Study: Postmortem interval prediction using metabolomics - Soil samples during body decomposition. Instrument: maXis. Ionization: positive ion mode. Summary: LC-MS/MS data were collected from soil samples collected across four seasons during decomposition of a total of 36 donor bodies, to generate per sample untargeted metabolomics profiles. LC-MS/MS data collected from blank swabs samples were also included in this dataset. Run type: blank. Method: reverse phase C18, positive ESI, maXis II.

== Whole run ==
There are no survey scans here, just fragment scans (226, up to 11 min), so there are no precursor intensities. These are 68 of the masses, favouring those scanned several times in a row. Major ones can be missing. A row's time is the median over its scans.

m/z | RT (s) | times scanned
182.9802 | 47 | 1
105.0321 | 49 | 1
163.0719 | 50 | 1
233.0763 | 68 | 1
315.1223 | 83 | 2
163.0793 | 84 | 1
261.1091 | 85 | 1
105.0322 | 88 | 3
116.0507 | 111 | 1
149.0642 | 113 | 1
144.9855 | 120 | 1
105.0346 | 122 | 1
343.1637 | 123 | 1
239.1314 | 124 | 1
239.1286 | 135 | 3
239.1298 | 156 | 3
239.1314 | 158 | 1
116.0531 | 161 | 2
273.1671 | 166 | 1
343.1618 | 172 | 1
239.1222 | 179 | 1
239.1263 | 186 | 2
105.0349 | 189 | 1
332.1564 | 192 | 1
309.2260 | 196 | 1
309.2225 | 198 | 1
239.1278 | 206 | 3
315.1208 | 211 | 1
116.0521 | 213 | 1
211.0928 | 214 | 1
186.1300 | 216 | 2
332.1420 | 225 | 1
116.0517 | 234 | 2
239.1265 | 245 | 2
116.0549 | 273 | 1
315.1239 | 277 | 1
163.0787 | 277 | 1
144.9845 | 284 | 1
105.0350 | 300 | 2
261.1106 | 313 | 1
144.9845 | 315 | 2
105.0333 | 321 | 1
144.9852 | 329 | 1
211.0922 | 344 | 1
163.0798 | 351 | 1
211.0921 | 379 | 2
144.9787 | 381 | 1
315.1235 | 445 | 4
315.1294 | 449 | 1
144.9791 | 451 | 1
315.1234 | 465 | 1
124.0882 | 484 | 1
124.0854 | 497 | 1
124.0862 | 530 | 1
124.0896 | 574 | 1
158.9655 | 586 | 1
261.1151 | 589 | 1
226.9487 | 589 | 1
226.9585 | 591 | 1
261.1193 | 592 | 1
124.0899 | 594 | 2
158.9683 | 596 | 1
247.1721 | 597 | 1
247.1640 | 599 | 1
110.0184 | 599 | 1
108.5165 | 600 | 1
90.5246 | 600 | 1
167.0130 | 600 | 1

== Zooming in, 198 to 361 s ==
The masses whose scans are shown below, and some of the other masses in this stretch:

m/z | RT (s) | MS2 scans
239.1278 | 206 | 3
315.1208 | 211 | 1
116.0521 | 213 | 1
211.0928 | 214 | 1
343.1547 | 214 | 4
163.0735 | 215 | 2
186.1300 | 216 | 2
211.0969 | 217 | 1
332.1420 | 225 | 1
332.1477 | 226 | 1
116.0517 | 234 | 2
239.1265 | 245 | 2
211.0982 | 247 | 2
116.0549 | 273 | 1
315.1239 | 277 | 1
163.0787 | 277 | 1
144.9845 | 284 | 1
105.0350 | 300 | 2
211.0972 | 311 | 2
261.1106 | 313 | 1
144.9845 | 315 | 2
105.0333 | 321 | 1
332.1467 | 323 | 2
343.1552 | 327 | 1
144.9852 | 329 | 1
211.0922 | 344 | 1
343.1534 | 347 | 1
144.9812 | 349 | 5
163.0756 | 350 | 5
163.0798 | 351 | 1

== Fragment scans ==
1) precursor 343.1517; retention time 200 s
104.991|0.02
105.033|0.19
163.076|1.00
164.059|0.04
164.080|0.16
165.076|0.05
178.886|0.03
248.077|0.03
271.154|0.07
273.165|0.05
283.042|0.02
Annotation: [M+H]+ of C20H22O5; best candidate, uncertain: Di(propylene glycol) dibenzoate, CC(COCC(C)OC(=O)c1ccccc1)OC(=O)c1ccccc1. Confidence 0.60. Likely class: Benzene and substituted derivatives.
Candidates for C20H22O5 [M+H]+, with the chance of each: Di(propylene glycol) dibenzoate, CC(COCC(C)OC(=O)c1ccccc1)OC(=O)c1ccccc1 (0.60) | 2-(2-benzoyloxypropoxy)propyl benzoate, CC(COC(=O)c1ccccc1)OCC(C)OC(=O)c1ccccc1 (0.11) | 3-(3-benzoyloxypropoxy)propyl benzoate, O=C(OCCCOCCCOC(=O)c1ccccc1)c1ccccc1 (0.10) | 2-(1-benzoyloxypropan-2-yloxy)propyl benzoate, CC(COC(=O)c1ccccc1)OC(C)COC(=O)c1ccccc1 (0.09) | none of these (0.10)
Annotated peaks: m/z 165.076 C6H13O5+ | m/z 163.076 C10H11O2+ | m/z 105.033 C7H5O+

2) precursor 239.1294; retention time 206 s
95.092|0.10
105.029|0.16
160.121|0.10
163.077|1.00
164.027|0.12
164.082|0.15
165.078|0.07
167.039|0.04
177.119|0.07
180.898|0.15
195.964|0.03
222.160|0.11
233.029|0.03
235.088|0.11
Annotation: C13H19O4+; most likely C13H18O4 as [M+H]+. No structure assigned. This scan alone may not settle the call. Confidence 0.79.
Candidates for C13H18O4 [M+H]+, with the chance of each: 1-(2-hydroxypropoxy)propan-2-yl benzoate, CC(O)COCC(C)OC(=O)c1ccccc1 (0.26) | 3-(3-hydroxypropoxy)propyl benzoate, O=C(OCCCOCCCO)c1ccccc1 (0.09) | 2-(2-hydroxypropoxy)propyl benzoate, CC(O)COC(C)COC(=O)c1ccccc1 (0.04) | 1-(1-hydroxypropan-2-yloxy)propan-2-yl benzoate, CC(CO)OCC(C)OC(=O)c1ccccc1 (0.04) | none of these (0.57)
Annotated peaks: m/z 163.077 C10H11O2+

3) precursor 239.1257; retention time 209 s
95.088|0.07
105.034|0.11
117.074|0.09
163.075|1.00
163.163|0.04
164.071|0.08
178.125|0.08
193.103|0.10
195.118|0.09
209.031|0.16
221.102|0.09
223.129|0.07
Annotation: C13H19O4+; most likely C13H18O4 as [M+H]+. No structure assigned. Confidence 0.90. Likely class: Benzene and substituted derivatives. This scan alone may not settle the call.
Candidates for C13H18O4 [M+H]+, with the chance of each: 1-(2-hydroxypropoxy)propan-2-yl benzoate, CC(O)COCC(C)OC(=O)c1ccccc1 (0.29) | 3-(3-hydroxypropoxy)propyl benzoate, O=C(OCCCOCCCO)c1ccccc1 (0.10) | 2-(2-hydroxypropoxy)propyl benzoate, CC(O)COC(C)COC(=O)c1ccccc1 (0.05) | 1-(1-hydroxypropan-2-yloxy)propan-2-yl benzoate, CC(CO)OCC(C)OC(=O)c1ccccc1 (0.05) | 2-(1-hydroxypropan-2-yloxy)propyl benzoate, CC(CO)OC(C)COC(=O)c1ccccc1 (0.03) | none of these (0.48)
Annotated peaks: m/z 163.075 C10H11O2+ | m/z 105.034 C7H5O+

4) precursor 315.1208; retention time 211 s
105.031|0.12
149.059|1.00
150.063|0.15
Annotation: Likely Diethylene glycol dibenzoate, O=C(OCCOCCOC(=O)c1ccccc1)c1ccccc1 (C18H18O5, [M+H]+). Confidence 0.84. Likely class: Benzene and substituted derivatives. This scan alone may not settle the call.
Candidates for C18H18O5 [M+H]+, with the chance of each: Diethylene glycol dibenzoate, O=C(OCCOCCOC(=O)c1ccccc1)c1ccccc1 (0.84) | none of these (0.16)
Annotated peaks: m/z 149.059 C9H9O2+ (*CCOC(=O)c1ccccc1)

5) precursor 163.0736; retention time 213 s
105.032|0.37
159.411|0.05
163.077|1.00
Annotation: Ion formula C10H11O2+; adduct and structure open. This scan alone may not settle the call. Confidence 0.91.
Candidates, with the chance of each: Benzoylacetone, CC(=O)CC(=O)c1ccccc1 as [M+H]+ (0.23) | Allyl benzoate, C=CCOC(=O)c1ccccc1 as [M+H]+ (0.20) | 3-hydroxypropyl benzoate, O=C(OCCCO)c1ccccc1 as [M+H-H2O]+ (0.04) | cyclopropyl benzoate, O=C(OC1CC1)c1ccccc1 as [M+H]+ (0.03) | none of these (0.50)
Annotated peaks: m/z 163.077 C10H11O2+ precursor | m/z 105.032 C7H5O+

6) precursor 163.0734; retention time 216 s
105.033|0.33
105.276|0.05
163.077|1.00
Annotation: Ion formula C10H11O2+; adduct and structure open. This scan alone may not settle the call. Confidence 0.95.
Candidates, with the chance of each: Benzoylacetone, CC(=O)CC(=O)c1ccccc1 as [M+H]+ (0.23) | Allyl benzoate, C=CCOC(=O)c1ccccc1 as [M+H]+ (0.20) | 3-hydroxypropyl benzoate, O=C(OCCCO)c1ccccc1 as [M+H-H2O]+ (0.04) | cyclopropyl benzoate, O=C(OC1CC1)c1ccccc1 as [M+H]+ (0.03) | none of these (0.50)
Annotated peaks: m/z 163.077 C10H11O2+ precursor | m/z 105.033 C7H5O+

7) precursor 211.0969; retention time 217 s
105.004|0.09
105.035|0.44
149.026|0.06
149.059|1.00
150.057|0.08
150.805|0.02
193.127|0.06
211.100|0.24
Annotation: Likely 2-(2-Hydroxyethoxy)ethyl benzoate, O=C(OCCOCCO)c1ccccc1 (C11H14O4, [M+H]+). Confidence 0.80. Likely class: Benzene and substituted derivatives.
Candidates for C11H14O4 [M+H]+, with the chance of each: 2-(2-Hydroxyethoxy)ethyl benzoate, O=C(OCCOCCO)c1ccccc1 (0.80) | none of these (0.20)
Annotated peaks: m/z 149.059 C9H9O2+ (*CCOC(=O)c1ccccc1) | m/z 105.035 C7H5O+ benzoyl

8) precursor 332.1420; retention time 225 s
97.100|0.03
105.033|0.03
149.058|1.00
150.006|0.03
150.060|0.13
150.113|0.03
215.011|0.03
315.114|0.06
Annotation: Formula candidates: C18H23NO3P+ 0.27. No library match.

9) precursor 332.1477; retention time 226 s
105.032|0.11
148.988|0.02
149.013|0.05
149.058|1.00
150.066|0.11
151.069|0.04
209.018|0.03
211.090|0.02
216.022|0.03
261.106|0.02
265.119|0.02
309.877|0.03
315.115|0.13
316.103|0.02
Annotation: Ion formula C18H22NO5+; adduct and structure open. This scan alone may not settle the call. Confidence 0.96.
Annotated peaks: m/z 149.058 C9H9O2+ | m/z 105.032 C7H5O+

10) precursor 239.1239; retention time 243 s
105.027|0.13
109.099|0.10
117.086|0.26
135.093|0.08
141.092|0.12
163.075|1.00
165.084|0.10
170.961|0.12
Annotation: C13H19O4+; most likely C13H18O4 as [M+H]+. No structure assigned. Confidence 0.89. Likely class: Benzene and substituted derivatives. This scan alone may not settle the call.
Candidates for C13H18O4 [M+H]+, with the chance of each: 1-(2-hydroxypropoxy)propan-2-yl benzoate, CC(O)COCC(C)OC(=O)c1ccccc1 (0.29) | 3-(3-hydroxypropoxy)propyl benzoate, O=C(OCCCOCCCO)c1ccccc1 (0.10) | 2-(2-hydroxypropoxy)propyl benzoate, CC(O)COC(C)COC(=O)c1ccccc1 (0.05) | 1-(1-hydroxypropan-2-yloxy)propan-2-yl benzoate, CC(CO)OCC(C)OC(=O)c1ccccc1 (0.05) | 2-(1-hydroxypropan-2-yloxy)propyl benzoate, CC(CO)OC(C)COC(=O)c1ccccc1 (0.03) | none of these (0.48)
Annotated peaks: m/z 163.075 C10H11O2+ | m/z 141.092 C8H13O2+

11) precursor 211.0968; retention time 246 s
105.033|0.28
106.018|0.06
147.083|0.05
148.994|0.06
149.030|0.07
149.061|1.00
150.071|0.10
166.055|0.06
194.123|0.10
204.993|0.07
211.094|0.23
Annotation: [M+H]+ of C11H14O4; best candidate, uncertain: 2-(2-Hydroxyethoxy)ethyl benzoate, O=C(OCCOCCO)c1ccccc1. This scan alone may not settle the call. Confidence 0.52.
Candidates for C11H14O4 [M+H]+, with the chance of each: 2-(2-Hydroxyethoxy)ethyl benzoate, O=C(OCCOCCO)c1ccccc1 (0.52) | 2-(1-hydroxyethoxy)ethyl benzoate, CC(O)OCCOC(=O)c1ccccc1 (0.03) | none of these (0.45)
Annotated peaks: m/z 211.094 C11H15O4+ precursor | m/z 149.061 C9H9O2+ | m/z 105.033 C7H5O+

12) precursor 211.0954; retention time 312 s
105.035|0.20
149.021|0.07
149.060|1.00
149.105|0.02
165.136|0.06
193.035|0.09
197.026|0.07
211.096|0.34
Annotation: Likely 2-(2-Hydroxyethoxy)ethyl benzoate, O=C(OCCOCCO)c1ccccc1 (C11H14O4, [M+H]+). Confidence 0.73. Likely class: Benzene and substituted derivatives.
Candidates for C11H14O4 [M+H]+, with the chance of each: 2-(2-Hydroxyethoxy)ethyl benzoate, O=C(OCCOCCO)c1ccccc1 (0.73) | none of these (0.27)
Annotated peaks: m/z 211.096 C11H15O4+ precursor | m/z 149.060 C9H9O2+ (*CCOC(=O)c1ccccc1) | m/z 105.035 C7H5O+ benzoyl

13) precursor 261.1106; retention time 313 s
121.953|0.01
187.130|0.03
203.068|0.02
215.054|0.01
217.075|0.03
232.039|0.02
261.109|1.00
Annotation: Ion formula probably C13H18NaO4+. Another ion of the same compound would help confirm this.

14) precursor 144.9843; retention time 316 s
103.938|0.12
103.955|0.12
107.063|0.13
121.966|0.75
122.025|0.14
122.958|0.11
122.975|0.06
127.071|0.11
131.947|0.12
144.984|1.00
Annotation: Ion formula probably C5H2N2NaS+. This scan alone may not settle the call. Much of the strong signal is not assigned to this ion.

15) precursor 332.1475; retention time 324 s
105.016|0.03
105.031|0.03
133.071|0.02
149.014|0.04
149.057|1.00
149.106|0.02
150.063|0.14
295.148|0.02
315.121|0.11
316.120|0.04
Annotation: Ion formula probably C18H22NO5+. This scan alone may not settle the call. Much of the strong signal is not assigned to this ion.

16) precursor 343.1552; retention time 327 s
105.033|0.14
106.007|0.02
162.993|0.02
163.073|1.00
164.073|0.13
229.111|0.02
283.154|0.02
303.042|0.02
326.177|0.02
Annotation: Ion formula probably C20H23O5+. This scan alone may not settle the call. Much of the strong signal is not assigned to this ion.

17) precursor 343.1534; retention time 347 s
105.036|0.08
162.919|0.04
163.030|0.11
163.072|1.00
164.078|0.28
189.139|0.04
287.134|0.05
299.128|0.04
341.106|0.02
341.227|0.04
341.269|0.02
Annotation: Ion formula C20H23O5+; adduct and structure open. This scan alone may not settle the call. Much of the strong signal is not assigned to this ion.

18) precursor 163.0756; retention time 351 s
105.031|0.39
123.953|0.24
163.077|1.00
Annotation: Ion formula C10H11O2+; adduct and structure open. This scan alone may not settle the call.

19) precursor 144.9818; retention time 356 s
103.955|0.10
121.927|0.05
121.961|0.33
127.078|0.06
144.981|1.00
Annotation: Ion formula C5H2N2NaS+; adduct and structure open. This scan alone may not settle the call.

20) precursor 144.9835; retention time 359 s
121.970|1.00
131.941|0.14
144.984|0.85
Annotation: Ion formula C5H2N2NaS+; adduct and structure open. This scan alone may not settle the call. Much of the strong signal is not assigned to this ion.

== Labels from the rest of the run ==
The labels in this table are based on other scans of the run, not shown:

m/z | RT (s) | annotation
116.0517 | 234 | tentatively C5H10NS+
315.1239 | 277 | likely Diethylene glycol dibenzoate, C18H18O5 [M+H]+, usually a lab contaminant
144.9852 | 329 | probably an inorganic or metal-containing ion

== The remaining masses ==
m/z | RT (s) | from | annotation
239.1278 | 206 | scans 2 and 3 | probably C13H18O4 [M+H]+
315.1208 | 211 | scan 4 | likely Diethylene glycol dibenzoate, C18H18O5 [M+H]+, usually a lab contaminant
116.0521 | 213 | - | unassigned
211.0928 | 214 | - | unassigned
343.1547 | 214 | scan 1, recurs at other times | tentatively Di(propylene glycol) dibenzoate, C20H22O5 [M+H]+, usually a lab contaminant (perhaps background, or a peak's tail)
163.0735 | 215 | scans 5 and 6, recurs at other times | probably C10H11O2+ (perhaps background, or a peak's tail)
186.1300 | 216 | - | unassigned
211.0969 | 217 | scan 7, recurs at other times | likely 2-(2-Hydroxyethoxy)ethyl benzoate, C11H14O4 [M+H]+, usually a lab contaminant (perhaps background, or a peak's tail)
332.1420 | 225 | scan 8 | unassigned
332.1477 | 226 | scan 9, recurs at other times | probably C18H22NO5+ (perhaps background, or a peak's tail)
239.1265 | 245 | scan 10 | probably C13H18O4 [M+H]+
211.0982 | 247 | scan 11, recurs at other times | tentatively 2-(2-Hydroxyethoxy)ethyl benzoate, C11H14O4 [M+H]+, usually a lab contaminant (perhaps background, or a peak's tail)
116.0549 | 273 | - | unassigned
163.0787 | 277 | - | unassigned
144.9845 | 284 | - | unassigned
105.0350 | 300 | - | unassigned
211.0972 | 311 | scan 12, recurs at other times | likely 2-(2-Hydroxyethoxy)ethyl benzoate, C11H14O4 [M+H]+, usually a lab contaminant (perhaps background, or a peak's tail)
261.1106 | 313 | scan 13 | tentatively C13H18NaO4+
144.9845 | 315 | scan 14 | tentatively C5H2N2NaS+ (the spectrum may be mixed)
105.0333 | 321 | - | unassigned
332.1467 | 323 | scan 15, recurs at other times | tentatively C18H22NO5+ (the spectrum may be mixed) (perhaps background, or a peak's tail)
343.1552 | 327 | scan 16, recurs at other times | tentatively C20H23O5+ (the spectrum may be mixed) (perhaps background, or a peak's tail)
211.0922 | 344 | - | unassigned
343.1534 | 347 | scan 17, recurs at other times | probably C20H23O5+ (the spectrum may be mixed) (perhaps background, or a peak's tail)
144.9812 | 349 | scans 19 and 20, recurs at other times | probably C5H2N2NaS+ (perhaps background, or a peak's tail)
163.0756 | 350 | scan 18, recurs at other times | probably C10H11O2+ (perhaps background, or a peak's tail)
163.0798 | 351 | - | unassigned